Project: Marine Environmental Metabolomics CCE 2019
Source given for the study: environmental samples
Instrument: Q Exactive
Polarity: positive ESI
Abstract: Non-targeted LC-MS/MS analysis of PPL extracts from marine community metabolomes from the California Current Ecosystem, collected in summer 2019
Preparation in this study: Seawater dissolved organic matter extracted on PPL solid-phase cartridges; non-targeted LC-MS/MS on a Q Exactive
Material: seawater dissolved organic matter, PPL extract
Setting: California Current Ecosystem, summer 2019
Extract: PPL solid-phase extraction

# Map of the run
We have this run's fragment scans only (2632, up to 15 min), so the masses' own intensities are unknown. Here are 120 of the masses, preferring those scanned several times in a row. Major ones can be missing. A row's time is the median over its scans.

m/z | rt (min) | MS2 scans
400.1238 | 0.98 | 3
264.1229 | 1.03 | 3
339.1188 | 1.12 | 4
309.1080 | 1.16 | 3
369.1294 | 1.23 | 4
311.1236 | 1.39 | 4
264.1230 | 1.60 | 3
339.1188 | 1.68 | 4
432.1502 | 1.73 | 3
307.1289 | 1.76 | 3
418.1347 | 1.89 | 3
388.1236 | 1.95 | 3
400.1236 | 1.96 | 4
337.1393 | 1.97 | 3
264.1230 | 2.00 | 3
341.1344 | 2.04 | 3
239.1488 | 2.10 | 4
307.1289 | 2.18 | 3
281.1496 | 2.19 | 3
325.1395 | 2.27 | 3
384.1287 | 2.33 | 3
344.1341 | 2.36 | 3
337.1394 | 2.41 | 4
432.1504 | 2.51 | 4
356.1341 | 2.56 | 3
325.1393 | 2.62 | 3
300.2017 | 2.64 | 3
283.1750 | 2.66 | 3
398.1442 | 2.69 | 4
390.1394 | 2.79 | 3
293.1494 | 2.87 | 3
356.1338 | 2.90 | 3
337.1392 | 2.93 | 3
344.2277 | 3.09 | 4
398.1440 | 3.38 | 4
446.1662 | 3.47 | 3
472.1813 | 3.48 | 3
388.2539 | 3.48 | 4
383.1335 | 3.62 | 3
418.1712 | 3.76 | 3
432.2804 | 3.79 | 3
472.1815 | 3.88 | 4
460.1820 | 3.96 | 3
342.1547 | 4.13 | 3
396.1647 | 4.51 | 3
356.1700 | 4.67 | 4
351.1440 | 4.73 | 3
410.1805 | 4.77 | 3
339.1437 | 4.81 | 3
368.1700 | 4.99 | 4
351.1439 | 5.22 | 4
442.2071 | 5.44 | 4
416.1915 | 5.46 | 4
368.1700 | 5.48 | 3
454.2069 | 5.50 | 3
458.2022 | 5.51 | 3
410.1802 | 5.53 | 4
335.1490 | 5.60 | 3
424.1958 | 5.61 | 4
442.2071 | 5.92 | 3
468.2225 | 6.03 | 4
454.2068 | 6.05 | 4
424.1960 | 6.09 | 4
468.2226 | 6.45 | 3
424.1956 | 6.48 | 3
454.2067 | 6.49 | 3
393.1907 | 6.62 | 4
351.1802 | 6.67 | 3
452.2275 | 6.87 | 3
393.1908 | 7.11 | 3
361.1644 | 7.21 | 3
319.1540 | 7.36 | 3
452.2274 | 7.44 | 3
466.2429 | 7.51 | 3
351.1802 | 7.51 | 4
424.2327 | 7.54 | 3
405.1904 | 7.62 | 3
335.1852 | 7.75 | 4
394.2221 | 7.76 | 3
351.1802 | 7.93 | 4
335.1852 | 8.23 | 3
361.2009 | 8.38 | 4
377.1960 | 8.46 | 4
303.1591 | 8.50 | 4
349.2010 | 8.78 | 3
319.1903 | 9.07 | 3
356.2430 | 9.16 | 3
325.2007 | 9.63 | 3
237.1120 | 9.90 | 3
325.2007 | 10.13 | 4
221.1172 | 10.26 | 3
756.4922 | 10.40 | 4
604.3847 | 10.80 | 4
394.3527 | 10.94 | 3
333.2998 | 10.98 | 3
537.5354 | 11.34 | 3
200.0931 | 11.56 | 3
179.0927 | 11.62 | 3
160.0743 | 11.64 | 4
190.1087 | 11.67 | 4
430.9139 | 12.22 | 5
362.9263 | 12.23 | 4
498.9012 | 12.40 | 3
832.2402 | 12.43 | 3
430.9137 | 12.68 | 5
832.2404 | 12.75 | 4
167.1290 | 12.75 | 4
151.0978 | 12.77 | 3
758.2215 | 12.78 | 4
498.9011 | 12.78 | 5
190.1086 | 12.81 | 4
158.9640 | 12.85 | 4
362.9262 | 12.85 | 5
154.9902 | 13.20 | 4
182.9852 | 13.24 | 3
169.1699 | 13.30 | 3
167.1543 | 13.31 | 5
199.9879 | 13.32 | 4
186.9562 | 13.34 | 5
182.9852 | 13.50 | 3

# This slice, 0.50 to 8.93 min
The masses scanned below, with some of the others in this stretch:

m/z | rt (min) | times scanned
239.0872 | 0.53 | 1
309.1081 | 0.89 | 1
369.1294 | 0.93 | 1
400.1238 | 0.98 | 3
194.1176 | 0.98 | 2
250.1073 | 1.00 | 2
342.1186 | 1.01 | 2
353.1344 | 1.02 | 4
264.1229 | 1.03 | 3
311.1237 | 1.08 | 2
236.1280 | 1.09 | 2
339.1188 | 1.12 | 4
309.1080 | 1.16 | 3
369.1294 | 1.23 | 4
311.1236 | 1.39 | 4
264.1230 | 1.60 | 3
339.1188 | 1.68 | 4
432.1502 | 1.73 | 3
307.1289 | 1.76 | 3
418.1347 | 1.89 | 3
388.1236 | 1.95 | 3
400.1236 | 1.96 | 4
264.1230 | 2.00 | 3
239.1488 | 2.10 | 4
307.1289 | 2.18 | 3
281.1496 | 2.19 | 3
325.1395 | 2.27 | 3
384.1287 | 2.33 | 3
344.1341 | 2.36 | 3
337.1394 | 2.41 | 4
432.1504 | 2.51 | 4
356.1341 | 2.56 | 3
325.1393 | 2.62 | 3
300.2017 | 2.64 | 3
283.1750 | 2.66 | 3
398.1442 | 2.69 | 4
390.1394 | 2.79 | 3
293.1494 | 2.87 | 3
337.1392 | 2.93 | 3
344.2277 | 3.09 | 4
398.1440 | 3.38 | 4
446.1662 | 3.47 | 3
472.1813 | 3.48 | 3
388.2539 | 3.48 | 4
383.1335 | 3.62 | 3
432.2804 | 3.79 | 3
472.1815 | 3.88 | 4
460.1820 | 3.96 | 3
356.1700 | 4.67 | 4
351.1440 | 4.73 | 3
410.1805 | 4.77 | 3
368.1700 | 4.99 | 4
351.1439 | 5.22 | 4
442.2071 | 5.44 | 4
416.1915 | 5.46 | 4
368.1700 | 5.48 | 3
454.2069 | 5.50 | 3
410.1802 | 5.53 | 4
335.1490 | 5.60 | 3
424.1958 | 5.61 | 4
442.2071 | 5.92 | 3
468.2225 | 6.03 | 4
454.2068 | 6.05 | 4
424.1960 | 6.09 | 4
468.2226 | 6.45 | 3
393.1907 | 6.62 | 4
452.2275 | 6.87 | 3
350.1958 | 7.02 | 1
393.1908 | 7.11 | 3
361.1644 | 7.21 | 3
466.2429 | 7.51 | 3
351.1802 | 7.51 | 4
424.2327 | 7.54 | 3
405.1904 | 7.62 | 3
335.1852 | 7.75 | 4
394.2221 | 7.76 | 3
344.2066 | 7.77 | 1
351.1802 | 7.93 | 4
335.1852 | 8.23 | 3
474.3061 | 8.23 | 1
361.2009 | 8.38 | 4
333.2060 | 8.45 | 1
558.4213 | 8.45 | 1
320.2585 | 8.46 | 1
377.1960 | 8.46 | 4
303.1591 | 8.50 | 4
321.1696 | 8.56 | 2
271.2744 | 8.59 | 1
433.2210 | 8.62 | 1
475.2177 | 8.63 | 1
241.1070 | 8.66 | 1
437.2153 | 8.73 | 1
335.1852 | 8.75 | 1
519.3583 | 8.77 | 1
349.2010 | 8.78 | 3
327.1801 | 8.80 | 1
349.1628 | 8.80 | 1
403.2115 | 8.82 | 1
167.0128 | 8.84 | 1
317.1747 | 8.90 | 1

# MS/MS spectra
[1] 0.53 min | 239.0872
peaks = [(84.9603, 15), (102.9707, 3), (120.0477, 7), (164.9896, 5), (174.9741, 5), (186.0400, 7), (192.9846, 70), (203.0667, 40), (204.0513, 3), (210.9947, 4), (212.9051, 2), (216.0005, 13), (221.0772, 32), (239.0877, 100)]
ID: Losses from the precursor: H2O to 221.0772, 2 H2O to 203.0667.

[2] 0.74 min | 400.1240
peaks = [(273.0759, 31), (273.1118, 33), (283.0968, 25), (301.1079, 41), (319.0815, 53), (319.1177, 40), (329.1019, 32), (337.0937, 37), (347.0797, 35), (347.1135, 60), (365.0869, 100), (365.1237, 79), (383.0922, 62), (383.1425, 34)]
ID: Best ion formula, uncertain: C17H22NO10+.

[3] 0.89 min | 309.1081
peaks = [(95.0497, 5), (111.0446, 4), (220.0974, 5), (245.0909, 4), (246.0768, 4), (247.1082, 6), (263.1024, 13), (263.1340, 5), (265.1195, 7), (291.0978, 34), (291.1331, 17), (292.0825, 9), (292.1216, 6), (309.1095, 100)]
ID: Likely formula C14H16N2O6 ([M+H]+, ion C14H17N2O6+). Confidence 0.83.
Possible structures for C14H16N2O6 [M+H]+ (probability): 0.10 Indicaxanthin, O=C([O-])C1=CC(=CC=[N+]2CCCC2C(=O)O)CC(C(=O)O)N1; 0.90 none of these
Peak assignments: 95.0497 = C6H7O+; 111.0446 = C6H7O2+; 220.0974 = C12H14NO3+; 245.0909 = C10H15NO6+•; 246.0768 = C13H12NO4+; 247.1082 = C13H15N2O3+; 263.1024 = C13H15N2O4+; 265.1195 = C13H17N2O4+; 291.0978 = C14H15N2O5+; 292.0825 = C14H14NO6+; 309.1095 = C14H17N2O6+ (precursor)

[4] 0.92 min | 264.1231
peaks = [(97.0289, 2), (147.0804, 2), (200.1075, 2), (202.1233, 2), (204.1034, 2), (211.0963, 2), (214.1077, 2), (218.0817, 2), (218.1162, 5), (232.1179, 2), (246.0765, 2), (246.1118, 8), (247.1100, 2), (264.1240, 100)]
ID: Composition C14H18NO4+; not identified further. Confidence 0.93.
Peak assignments: 97.0289 = C5H5O2+; 147.0804 = C10H11O+; 200.1075 = C13H14NO+; 202.1233 = C13H16NO+; 204.1034 = C12H14NO2+; 211.0963 = C11H15O4+; 214.1077 = C10H16NO4+; 218.0817 = C12H12NO3+; 264.1240 = C14H18NO4+ (precursor)

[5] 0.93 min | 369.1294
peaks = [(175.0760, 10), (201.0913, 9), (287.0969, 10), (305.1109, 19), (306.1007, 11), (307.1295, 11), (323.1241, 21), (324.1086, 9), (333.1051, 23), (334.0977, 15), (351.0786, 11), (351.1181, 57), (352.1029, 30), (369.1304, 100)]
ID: Best ion formula, uncertain: C16H21N2O8+. A better scan would help confirm this. Confidence 0.89.
Peak assignments: 175.0760 = C11H11O2+; 201.0913 = C13H13O2+; 305.1109 = C12H19NO8+•; 307.1295 = C15H19N2O5+; 323.1241 = C15H19N2O6+; 324.1086 = C15H18NO7+; 352.1029 = C16H18NO8+; 369.1304 = C16H21N2O8+ (precursor)

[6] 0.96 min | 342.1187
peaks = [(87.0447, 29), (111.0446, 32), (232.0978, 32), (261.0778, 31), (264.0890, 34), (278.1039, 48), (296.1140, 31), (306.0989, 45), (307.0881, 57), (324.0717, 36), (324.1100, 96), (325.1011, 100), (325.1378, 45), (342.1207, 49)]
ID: Likely formula C15H19NO8 ([M+H]+, ion C15H20NO8+). Confidence 0.77.
Peak assignments: 87.0447 = C4H7O2+; 111.0446 = C6H7O2+; 232.0978 = C13H14NO3+; 278.1039 = C14H16NO5+; 296.1140 = C14H18NO6+; 306.0989 = C15H16NO6+; 342.1207 = C15H20NO8+ (precursor)

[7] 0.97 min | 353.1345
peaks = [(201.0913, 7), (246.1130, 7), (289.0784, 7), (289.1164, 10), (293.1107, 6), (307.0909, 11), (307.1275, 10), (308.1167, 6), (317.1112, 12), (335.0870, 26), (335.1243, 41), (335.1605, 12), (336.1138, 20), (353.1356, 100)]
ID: Best ion formula, uncertain: C16H21N2O7+. Confidence 0.75.
Peak assignments: 201.0913 = C13H13O2+; 246.1130 = C14H16NO3+; 289.1164 = C12H19NO7+•; 335.1243 = C16H19N2O6+; 353.1356 = C16H21N2O7+ (precursor)

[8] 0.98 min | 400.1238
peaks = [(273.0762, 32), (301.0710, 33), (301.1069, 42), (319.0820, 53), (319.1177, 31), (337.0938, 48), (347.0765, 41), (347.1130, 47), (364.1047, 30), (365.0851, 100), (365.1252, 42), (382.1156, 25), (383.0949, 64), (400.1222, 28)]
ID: Best ion formula, uncertain: C17H22NO10+. Confidence 0.85.
Peak assignments: 273.0762 = C15H13O5+; 301.0710 = C16H13O6+; 319.0820 = C16H15O7+; 337.0938 = C16H17O8+; 347.0765 = C17H15O8+; 364.1047 = C17H18NO8+; 400.1222 = C17H22NO10+ (precursor)

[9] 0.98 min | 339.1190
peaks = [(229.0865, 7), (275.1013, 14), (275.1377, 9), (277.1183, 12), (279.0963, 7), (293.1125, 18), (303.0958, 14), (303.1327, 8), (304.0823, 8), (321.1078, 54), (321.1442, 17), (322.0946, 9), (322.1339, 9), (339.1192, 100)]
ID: Likely formula C15H18N2O7 ([M+H]+, ion C15H19N2O7+).

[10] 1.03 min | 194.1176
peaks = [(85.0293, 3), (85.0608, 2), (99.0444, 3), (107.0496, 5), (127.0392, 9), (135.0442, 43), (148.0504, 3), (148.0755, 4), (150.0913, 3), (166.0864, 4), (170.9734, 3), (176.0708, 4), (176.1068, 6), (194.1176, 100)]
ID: Likely formula C11H15NO2 ([M+H]+, ion C11H16NO2+). Confidence 0.82.
Possible structures for C11H15NO2 [M+H]+ (probability): 0.13 2-phenyl-2-(propylamino)acetic acid, CCCNC(C(=O)O)c1ccccc1; 0.07 2-phenyl-2-(trimethylazaniumyl)acetate, C[N+](C)(C)C(C(=O)[O-])c1ccccc1; 0.80 none of these
Peak assignments: 85.0293 = C4H5O2+; 99.0444 = C5H7O2+; 107.0496 = C7H7O+; 135.0442 = C8H7O2+; 148.0755 = C9H10NO+; 150.0913 = C9H12NO+; 166.0864 = C9H12NO2+; 176.1068 = C11H14NO+; 194.1176 = C11H16NO2+ (precursor)

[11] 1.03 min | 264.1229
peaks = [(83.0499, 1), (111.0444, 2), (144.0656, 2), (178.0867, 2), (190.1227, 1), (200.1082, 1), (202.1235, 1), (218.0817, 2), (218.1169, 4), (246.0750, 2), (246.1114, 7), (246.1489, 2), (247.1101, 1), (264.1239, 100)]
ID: Likely formula C14H17NO4 ([M+H]+, ion C14H18NO4+). Confidence 0.75.
Peak assignments: 83.0499 = C5H7O+; 111.0444 = C6H7O2+; 144.0656 = C6H10NO3+; 178.0867 = C10H12NO2+; 190.1227 = C12H16NO+; 200.1082 = C13H14NO+; 202.1235 = C13H16NO+; 218.0817 = C12H12NO3+; 264.1239 = C14H18NO4+ (precursor)

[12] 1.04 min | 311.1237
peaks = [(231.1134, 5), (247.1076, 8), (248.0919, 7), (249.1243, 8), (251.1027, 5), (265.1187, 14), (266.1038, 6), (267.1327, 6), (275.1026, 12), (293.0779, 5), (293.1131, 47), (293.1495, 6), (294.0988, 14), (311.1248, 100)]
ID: Likely formula C14H18N2O6 ([M+H]+, ion C14H19N2O6+). Confidence 0.87.
Peak assignments: 231.1134 = C13H15N2O2+; 247.1076 = C13H15N2O3+; 248.0919 = C13H14NO4+; 249.1243 = C13H17N2O3+; 251.1027 = C12H15N2O4+; 265.1187 = C13H17N2O4+; 266.1038 = C13H16NO5+; 275.1026 = C14H15N2O4+; 293.1131 = C14H17N2O5+; 294.0988 = C14H16NO6+; 311.1248 = C14H19N2O6+ (precursor)

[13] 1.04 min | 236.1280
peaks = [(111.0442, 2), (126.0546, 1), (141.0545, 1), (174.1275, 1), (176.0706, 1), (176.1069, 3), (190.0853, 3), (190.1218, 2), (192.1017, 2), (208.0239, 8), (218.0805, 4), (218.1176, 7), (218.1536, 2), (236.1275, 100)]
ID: Composition C13H18NO3+; not identified further. A better scan would help confirm this.

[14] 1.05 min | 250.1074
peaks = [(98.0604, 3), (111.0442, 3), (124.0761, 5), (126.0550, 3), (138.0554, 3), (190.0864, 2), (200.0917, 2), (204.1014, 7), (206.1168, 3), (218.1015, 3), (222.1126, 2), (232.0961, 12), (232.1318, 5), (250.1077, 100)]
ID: Composition C13H16NO4+; not identified further. Confidence 0.99.
Peak assignments: 98.0604 = C5H8NO+; 111.0442 = C6H7O2+; 124.0761 = C7H10NO+; 126.0550 = C6H8NO2+; 138.0554 = C7H8NO2+; 190.0864 = C11H12NO2+; 200.0917 = C9H14NO4+; 222.1126 = C12H16NO3+; 250.1077 = C13H16NO4+ (precursor)

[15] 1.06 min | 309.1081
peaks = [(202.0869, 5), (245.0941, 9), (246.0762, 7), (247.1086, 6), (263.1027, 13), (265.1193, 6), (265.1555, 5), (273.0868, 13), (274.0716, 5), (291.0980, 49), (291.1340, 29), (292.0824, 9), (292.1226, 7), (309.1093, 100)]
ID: Likely formula C14H16N2O6 ([M+H]+, ion C14H17N2O6+). Confidence 0.85.
Possible structures for C14H16N2O6 [M+H]+ (probability): 0.10 Indicaxanthin, O=C([O-])C1=CC(=CC=[N+]2CCCC2C(=O)O)CC(C(=O)O)N1; 0.90 none of these
Peak assignments: 202.0869 = C12H12NO2+; 246.0762 = C13H12NO4+; 247.1086 = C13H15N2O3+; 263.1027 = C13H15N2O4+; 265.1193 = C13H17N2O4+; 273.0868 = C14H13N2O4+; 274.0716 = C14H12NO5+; 291.0980 = C14H15N2O5+; 292.0824 = C14H14NO6+; 309.1093 = C14H17N2O6+ (precursor)

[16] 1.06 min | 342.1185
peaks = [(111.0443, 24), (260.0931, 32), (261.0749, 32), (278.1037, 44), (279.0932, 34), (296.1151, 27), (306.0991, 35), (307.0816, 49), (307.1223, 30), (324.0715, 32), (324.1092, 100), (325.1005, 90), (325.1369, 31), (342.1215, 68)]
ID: Likely formula C15H19NO8 ([M+H]+, ion C15H20NO8+). Confidence 0.77.
Peak assignments: 111.0443 = C6H7O2+; 260.0931 = C14H14NO4+; 278.1037 = C14H16NO5+; 307.0816 = C15H15O7+; 324.1092 = C15H18NO7+; 342.1215 = C15H20NO8+ (precursor)

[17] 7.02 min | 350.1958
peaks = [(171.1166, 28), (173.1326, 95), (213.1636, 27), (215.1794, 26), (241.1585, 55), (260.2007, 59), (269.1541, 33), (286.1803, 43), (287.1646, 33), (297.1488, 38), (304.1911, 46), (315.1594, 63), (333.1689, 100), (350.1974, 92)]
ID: Composition C19H28NO5+; not identified further. Confidence 0.99.
Peak assignments: 171.1166 = C13H15+; 173.1326 = C13H17+; 213.1636 = C16H21+; 215.1794 = C16H23+; 241.1585 = C17H21O+; 260.2007 = C17H26NO+; 269.1541 = C18H21O2+; 286.1803 = C18H24NO2+; 287.1646 = C18H23O3+; 297.1488 = C19H21O3+; 304.1911 = C18H26NO3+; 315.1594 = C19H23O4+; 350.1974 = C19H28NO5+ (precursor)

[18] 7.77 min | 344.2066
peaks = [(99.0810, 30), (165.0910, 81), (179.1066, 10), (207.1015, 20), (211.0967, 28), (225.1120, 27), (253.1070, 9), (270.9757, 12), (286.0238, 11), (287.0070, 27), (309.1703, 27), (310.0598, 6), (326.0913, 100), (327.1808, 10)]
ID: Likely formula C17H26O6 ([M+NH4]+, ion C17H30NO6+). Confidence 0.79.
Peak assignments: 99.0810 = C6H11O+; 165.0910 = C10H13O2+; 179.1066 = C11H15O2+; 211.0967 = C11H15O4+; 225.1120 = C12H17O4+; 309.1703 = C17H25O5+; 327.1808 = C17H27O6+

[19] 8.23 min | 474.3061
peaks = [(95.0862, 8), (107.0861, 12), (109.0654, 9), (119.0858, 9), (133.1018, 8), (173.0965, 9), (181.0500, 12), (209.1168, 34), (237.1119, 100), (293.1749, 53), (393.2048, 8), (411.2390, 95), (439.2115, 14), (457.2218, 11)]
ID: Fragments with one fitting formula: 133.1018 C10H13+, 119.0858 C9H11+, 109.0654 C7H9O+, 107.0861 C8H11+, 95.0862 C7H11+.

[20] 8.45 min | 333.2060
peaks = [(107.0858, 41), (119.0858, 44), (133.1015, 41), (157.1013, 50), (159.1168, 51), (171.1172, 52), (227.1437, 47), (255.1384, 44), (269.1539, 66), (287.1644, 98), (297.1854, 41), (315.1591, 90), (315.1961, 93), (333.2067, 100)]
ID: Likely formula C20H28O4 ([M+H]+, ion C20H29O4+). Confidence 0.86.
Peak assignments: 107.0858 = C8H11+; 119.0858 = C9H11+; 133.1015 = C10H13+; 157.1013 = C12H13+; 159.1168 = C12H15+; 171.1172 = C13H15+; 227.1437 = C16H19O+; 255.1384 = C17H19O2+; 269.1539 = C18H21O2+; 287.1644 = C18H23O3+; 297.1854 = C20H25O2+; 315.1961 = C20H27O3+; 333.2067 = C20H29O4+ (precursor)

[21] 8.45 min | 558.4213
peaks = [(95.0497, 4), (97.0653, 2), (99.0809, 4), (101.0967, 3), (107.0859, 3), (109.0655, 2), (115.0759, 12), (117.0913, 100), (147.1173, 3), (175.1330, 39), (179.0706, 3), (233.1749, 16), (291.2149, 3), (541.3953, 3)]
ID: [M+NH4]+ of C27H56O10; best candidate, uncertain: PPG (9), CC(O)COC(C)COC(C)COC(C)COC(C)COC(C)COC(C)COC(C)COC(C)CO. Confidence 0.66. Likely class: Organooxygen compounds.
Possible structures for C27H56O10 [M+NH4]+ (probability): 0.66 PPG (9), CC(O)COC(C)COC(C)COC(C)COC(C)COC(C)COC(C)COC(C)COC(C)CO; 0.34 none of these
Peak assignments: 99.0809 = C6H11O+; 115.0759 = C6H11O2+; 117.0913 = C6H13O2+; 175.1330 = C9H19O3+; 233.1749 = C12H25O4+

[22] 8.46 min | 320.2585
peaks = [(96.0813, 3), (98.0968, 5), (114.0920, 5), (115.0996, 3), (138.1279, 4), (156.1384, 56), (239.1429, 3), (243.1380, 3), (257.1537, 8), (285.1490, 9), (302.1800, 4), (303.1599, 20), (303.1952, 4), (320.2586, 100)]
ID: Likely formula C20H33NO2 ([M+H]+, ion C20H34NO2+). Confidence 0.86.
Peak assignments: 96.0813 = C6H10N+; 98.0968 = C6H12N+; 114.0920 = C6H12NO+; 138.1279 = C9H16N+; 156.1384 = C9H18NO+; 320.2586 = C20H34NO2+ (precursor)

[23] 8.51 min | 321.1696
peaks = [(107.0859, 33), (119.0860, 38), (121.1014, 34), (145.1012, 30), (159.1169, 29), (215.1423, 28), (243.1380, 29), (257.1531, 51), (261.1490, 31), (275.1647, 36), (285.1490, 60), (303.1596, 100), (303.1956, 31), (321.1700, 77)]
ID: Likely formula C18H24O5 ([M+H]+, ion C18H25O5+). Confidence 0.89.
Peak assignments: 107.0859 = C8H11+; 119.0860 = C9H11+; 121.1014 = C9H13+; 145.1012 = C11H13+; 159.1169 = C12H15+; 243.1380 = C16H19O2+; 261.1490 = C16H21O3+; 275.1647 = C17H23O3+; 285.1490 = C18H21O3+; 303.1596 = C18H23O4+; 321.1700 = C18H25O5+ (precursor)

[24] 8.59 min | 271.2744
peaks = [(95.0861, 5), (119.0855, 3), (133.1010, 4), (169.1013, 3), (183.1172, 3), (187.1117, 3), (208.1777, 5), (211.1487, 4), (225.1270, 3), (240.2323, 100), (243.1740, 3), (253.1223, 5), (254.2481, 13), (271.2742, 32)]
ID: Losses from the precursor: NH3 to 254.2481, CH5N to 240.2323. Formula candidates: C16H35N2O+ 0.86. If right, neutral C16H34N2O, [M+H]+. Assuming C16H35N2O+: peaks explained: 254.2481 C16H32NO+, 240.2323 C15H30NO+, 95.0861 C7H11+.

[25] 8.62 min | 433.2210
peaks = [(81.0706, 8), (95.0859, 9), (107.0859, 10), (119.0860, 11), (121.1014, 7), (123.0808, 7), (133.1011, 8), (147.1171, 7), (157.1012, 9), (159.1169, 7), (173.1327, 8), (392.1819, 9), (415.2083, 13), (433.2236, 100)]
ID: Best ion formula, uncertain: C24H33O7+. This ion alone may not settle the call. Confidence 0.65.
Peak assignments: 81.0706 = C6H9+; 95.0859 = C7H11+; 107.0859 = C8H11+; 119.0860 = C9H11+; 121.1014 = C9H13+; 123.0808 = C8H11O+; 133.1011 = C10H13+; 147.1171 = C11H15+; 157.1012 = C12H13+; 159.1169 = C12H15+; 173.1327 = C13H17+; 433.2236 = C24H33O7+ (precursor)

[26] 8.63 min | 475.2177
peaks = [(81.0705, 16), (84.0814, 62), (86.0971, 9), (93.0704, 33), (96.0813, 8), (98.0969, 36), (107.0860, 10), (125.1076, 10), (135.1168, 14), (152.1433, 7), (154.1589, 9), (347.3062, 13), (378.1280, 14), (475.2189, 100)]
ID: Fragments with one fitting formula: 135.1168 C10H15+, 125.1076 C7H13N2+, 107.0860 C8H11+, 98.0969 C6H12N+, 96.0813 C6H10N+, 93.0704 C7H9+, 86.0971 C5H12N+, 84.0814 C5H10N+, 81.0705 C6H9+.

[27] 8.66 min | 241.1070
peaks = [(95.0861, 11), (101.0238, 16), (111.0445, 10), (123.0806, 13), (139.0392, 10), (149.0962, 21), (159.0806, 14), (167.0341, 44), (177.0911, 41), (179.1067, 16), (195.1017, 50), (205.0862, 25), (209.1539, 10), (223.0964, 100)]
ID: Likely formula C12H16O5 ([M+H]+, ion C12H17O5+). Confidence 0.89.
Peak assignments: 95.0861 = C7H11+; 101.0238 = C4H5O3+; 111.0445 = C6H7O2+; 123.0806 = C8H11O+; 139.0392 = C7H7O3+; 149.0962 = C10H13O+; 159.0806 = C11H11O+; 167.0341 = C8H7O4+; 177.0911 = C11H13O2+; 179.1067 = C11H15O2+; 195.1017 = C11H15O3+; 205.0862 = C12H13O3+; 223.0964 = C12H15O4+

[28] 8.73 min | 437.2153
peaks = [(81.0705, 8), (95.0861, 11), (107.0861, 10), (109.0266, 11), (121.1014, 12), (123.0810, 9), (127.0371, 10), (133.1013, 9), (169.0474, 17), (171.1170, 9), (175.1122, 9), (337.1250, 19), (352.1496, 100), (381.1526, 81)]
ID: Fragments with one fitting formula: 171.1170 C13H15+, 133.1013 C10H13+, 123.0810 C8H11O+, 121.1014 C9H13+, 107.0861 C8H11+, 95.0861 C7H11+, 81.0705 C6H9+. Formula candidates: C21H34NaO8+ 0.12.

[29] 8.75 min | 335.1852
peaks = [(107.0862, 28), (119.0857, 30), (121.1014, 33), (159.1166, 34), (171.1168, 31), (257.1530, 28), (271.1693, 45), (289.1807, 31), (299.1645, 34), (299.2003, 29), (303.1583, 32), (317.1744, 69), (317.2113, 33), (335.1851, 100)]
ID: Composition C19H27O5+; not identified further. Confidence 1.00.
Peak assignments: 107.0862 = C8H11+; 119.0857 = C9H11+; 121.1014 = C9H13+; 159.1166 = C12H15+; 171.1168 = C13H15+; 271.1693 = C18H23O2+; 289.1807 = C18H25O3+; 299.1645 = C19H23O3+; 335.1851 = C19H27O5+ (precursor)

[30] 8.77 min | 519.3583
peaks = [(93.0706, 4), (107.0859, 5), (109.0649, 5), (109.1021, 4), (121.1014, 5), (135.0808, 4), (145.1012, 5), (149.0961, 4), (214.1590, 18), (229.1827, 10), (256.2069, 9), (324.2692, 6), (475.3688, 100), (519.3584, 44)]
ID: Best ion formula, uncertain: C33H47N2O3+. Confidence 0.86.
Peak assignments: 93.0706 = C7H9+; 107.0859 = C8H11+; 109.0649 = C7H9O+; 109.1021 = C8H13+; 121.1014 = C9H13+; 135.0808 = C9H11O+; 145.1012 = C11H13+; 214.1590 = C15H20N+; 256.2069 = C18H26N+; 324.2692 = C23H34N+; 475.3688 = C32H47N2O+; 519.3584 = C33H47N2O3+ (precursor)

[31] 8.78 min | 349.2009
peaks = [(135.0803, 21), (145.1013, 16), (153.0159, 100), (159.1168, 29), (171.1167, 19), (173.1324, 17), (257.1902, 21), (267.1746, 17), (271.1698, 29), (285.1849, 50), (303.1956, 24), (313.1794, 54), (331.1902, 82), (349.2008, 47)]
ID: Likely formula C20H28O5 ([M+H]+, ion C20H29O5+). Confidence 0.89.
Peak assignments: 135.0803 = C9H11O+; 145.1013 = C11H13+; 159.1168 = C12H15+; 171.1167 = C13H15+; 173.1324 = C13H17+; 257.1902 = C18H25O+; 267.1746 = C19H23O+; 271.1698 = C18H23O2+; 285.1849 = C19H25O2+; 303.1956 = C19H27O3+; 349.2008 = C20H29O5+ (precursor)

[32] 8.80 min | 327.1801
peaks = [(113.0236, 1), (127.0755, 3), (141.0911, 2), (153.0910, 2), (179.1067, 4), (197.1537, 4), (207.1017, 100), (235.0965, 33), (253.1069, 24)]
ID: Likely formula C17H26O6 ([M+H]+, ion C17H27O6+). Confidence 0.87.
Peak assignments: 179.1067 = C11H15O2+; 197.1537 = C12H21O2+; 207.1017 = C12H15O3+; 253.1069 = C13H17O5+

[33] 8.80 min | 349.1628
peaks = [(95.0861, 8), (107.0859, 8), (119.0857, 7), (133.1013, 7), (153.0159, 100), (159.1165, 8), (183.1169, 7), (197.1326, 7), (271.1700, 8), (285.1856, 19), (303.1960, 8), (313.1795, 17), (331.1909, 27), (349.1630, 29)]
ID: Best ion formula, uncertain: C17H26NaO6+. This ion alone may not settle the call. Confidence 0.63.
Peak assignments: 95.0861 = C7H11+; 107.0859 = C8H11+; 119.0857 = C9H11+; 133.1013 = C10H13+; 153.0159 = C5H6NaO4+; 159.1165 = C12H15+; 183.1169 = C14H15+; 197.1326 = C15H17+; 349.1630 = C17H26NaO6+ (precursor)

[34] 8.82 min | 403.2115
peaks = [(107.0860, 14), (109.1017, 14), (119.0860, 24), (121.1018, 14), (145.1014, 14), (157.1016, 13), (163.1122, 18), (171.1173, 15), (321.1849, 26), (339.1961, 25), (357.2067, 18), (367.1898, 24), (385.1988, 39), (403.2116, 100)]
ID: Composition C23H31O6+; not identified further. Confidence 0.99.
Possible structures for C23H30O6 [M+H]+ (probability): 0.08 CC12CCC3C(CCC4(O)CC(=O)CCC34C=O)C1(O)CCC2C1=CC(=O)OC1; 0.04 Cortisone acetate, CC(=O)OCC(=O)C1(O)CCC2C3CCC4=CC(=O)CCC4(C)C3C(=O)CC21C; 0.88 none of these
Peak assignments: 107.0860 = C8H11+; 109.1017 = C8H13+; 119.0860 = C9H11+; 121.1018 = C9H13+; 145.1014 = C11H13+; 157.1016 = C12H13+; 163.1122 = C11H15O+; 171.1173 = C13H15+; 321.1849 = C22H25O2+; 339.1961 = C22H27O3+; 357.2067 = C22H29O4+; 403.2116 = C23H31O6+ (precursor)

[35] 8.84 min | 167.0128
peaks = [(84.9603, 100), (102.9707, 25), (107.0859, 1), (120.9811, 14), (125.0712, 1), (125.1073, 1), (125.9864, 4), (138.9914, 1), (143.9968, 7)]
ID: Likely inorganic or metal-containing ion. Confidence 0.80.

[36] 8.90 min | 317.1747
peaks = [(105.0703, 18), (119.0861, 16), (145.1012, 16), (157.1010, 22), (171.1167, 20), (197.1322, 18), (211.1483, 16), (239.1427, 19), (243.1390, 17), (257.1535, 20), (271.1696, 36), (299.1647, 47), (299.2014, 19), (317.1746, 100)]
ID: Likely formula C19H24O4 ([M+H]+, ion C19H25O4+). Confidence 0.75.
Peak assignments: 105.0703 = C8H9+; 119.0861 = C9H11+; 145.1012 = C11H13+; 157.1010 = C12H13+; 171.1167 = C13H15+; 197.1322 = C15H17+; 211.1483 = C16H19+; 239.1427 = C17H19O+; 243.1390 = C16H19O2+; 257.1535 = C17H21O2+; 271.1696 = C18H23O2+; 299.1647 = C19H23O3+; 317.1746 = C19H25O4+ (precursor)

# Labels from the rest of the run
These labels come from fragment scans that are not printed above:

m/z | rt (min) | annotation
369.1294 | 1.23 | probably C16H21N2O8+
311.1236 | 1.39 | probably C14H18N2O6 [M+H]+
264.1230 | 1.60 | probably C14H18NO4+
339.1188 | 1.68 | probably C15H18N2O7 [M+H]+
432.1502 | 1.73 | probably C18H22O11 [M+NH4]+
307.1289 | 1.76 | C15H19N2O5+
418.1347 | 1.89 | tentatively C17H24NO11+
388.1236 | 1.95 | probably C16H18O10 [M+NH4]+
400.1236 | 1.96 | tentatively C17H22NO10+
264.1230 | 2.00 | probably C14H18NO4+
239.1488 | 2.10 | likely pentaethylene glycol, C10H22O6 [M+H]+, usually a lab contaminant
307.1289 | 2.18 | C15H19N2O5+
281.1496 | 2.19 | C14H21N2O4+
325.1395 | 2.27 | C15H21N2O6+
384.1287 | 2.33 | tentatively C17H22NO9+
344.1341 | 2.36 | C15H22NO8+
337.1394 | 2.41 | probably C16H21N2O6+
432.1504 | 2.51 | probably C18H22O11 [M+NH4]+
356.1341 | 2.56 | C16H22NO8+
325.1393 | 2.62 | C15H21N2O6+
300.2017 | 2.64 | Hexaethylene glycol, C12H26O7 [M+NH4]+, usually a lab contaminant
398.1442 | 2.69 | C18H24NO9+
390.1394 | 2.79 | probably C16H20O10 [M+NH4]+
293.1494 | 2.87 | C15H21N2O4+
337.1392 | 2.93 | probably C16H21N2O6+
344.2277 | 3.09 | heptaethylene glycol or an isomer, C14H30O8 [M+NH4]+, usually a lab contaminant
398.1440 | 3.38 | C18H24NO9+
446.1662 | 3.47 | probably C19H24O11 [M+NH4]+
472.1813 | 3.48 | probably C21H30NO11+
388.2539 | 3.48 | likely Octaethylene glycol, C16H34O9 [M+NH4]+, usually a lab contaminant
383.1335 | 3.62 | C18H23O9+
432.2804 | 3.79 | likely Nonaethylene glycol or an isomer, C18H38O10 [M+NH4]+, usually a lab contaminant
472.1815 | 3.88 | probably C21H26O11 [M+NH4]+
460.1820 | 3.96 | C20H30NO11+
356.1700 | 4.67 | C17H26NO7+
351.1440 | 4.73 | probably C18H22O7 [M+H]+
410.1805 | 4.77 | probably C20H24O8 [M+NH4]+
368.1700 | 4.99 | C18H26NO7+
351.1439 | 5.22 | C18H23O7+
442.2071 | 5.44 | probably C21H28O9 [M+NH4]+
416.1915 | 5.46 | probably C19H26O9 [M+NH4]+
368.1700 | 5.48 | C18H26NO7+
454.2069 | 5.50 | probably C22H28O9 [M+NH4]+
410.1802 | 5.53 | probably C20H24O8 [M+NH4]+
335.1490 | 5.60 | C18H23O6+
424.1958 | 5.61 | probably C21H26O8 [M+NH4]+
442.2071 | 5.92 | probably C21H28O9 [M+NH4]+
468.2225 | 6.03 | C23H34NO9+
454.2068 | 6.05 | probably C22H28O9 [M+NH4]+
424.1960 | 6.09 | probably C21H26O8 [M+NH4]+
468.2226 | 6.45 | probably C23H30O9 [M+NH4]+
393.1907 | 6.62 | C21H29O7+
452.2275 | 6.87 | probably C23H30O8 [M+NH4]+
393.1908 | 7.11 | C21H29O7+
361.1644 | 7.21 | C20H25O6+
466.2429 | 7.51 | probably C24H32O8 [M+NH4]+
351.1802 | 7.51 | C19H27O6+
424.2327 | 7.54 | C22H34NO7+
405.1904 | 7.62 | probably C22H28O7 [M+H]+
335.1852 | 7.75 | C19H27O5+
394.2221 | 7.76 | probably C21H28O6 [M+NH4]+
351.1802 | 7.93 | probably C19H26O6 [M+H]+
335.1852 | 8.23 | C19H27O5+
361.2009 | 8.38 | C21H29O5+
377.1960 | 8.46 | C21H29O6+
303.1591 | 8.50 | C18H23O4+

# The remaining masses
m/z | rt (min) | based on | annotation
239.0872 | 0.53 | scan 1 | unknown
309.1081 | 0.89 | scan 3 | probably C14H16N2O6 [M+H]+
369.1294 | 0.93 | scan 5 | tentatively C16H21N2O8+
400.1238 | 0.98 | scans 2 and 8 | tentatively C17H22NO10+
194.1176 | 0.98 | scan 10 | probably C11H15NO2 [M+H]+
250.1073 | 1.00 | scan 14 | C13H16NO4+
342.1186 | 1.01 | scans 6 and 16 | probably C15H19NO8 [M+H]+
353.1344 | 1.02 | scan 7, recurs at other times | tentatively C16H21N2O7+ (perhaps background, or a peak's tail)
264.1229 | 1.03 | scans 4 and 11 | probably C14H17NO4 [M+H]+
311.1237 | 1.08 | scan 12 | probably C14H18N2O6 [M+H]+
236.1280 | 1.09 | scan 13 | probably C13H18NO3+
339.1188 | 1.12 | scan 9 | probably C15H18N2O7 [M+H]+
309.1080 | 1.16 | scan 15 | probably C14H16N2O6 [M+H]+
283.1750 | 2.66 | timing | probably [M+H]+ of the molecule that gives 300.2017 (Hexaethylene glycol), usually a lab contaminant
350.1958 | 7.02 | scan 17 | C19H28NO5+
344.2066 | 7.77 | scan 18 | probably C17H26O6 [M+NH4]+
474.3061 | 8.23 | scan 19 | unknown
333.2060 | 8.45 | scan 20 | probably C20H28O4 [M+H]+
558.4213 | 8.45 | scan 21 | tentatively PPG (9), C27H56O10 [M+NH4]+, usually a lab contaminant
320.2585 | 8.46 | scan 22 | probably C20H33NO2 [M+H]+
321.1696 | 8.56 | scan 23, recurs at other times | probably C18H24O5 [M+H]+ (perhaps background, or a peak's tail)
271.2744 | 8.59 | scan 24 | unknown
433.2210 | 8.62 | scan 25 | tentatively C24H33O7+
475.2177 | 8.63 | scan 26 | unknown
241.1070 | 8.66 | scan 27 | probably C12H16O5 [M+H]+
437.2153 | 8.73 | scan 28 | unknown
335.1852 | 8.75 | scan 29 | C19H27O5+
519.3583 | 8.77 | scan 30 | tentatively C33H47N2O3+
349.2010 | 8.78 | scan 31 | probably C20H28O5 [M+H]+
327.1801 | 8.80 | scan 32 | probably C17H26O6 [M+H]+
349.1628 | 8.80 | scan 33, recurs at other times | tentatively C17H26NaO6+ (perhaps background, or a peak's tail)
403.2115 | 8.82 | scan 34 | C23H31O6+
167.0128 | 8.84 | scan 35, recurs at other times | probably an inorganic or metal-containing ion (perhaps background, or a peak's tail)
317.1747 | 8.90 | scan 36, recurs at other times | probably C19H24O4 [M+H]+ (perhaps background, or a peak's tail)

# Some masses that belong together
- At 2.64 min, 2 masses probably come from one molecule, Hexaethylene glycol (C12H26O7), usually a lab contaminant: 300.2017 [M+NH4]+ and 283.1750 [M+H]+.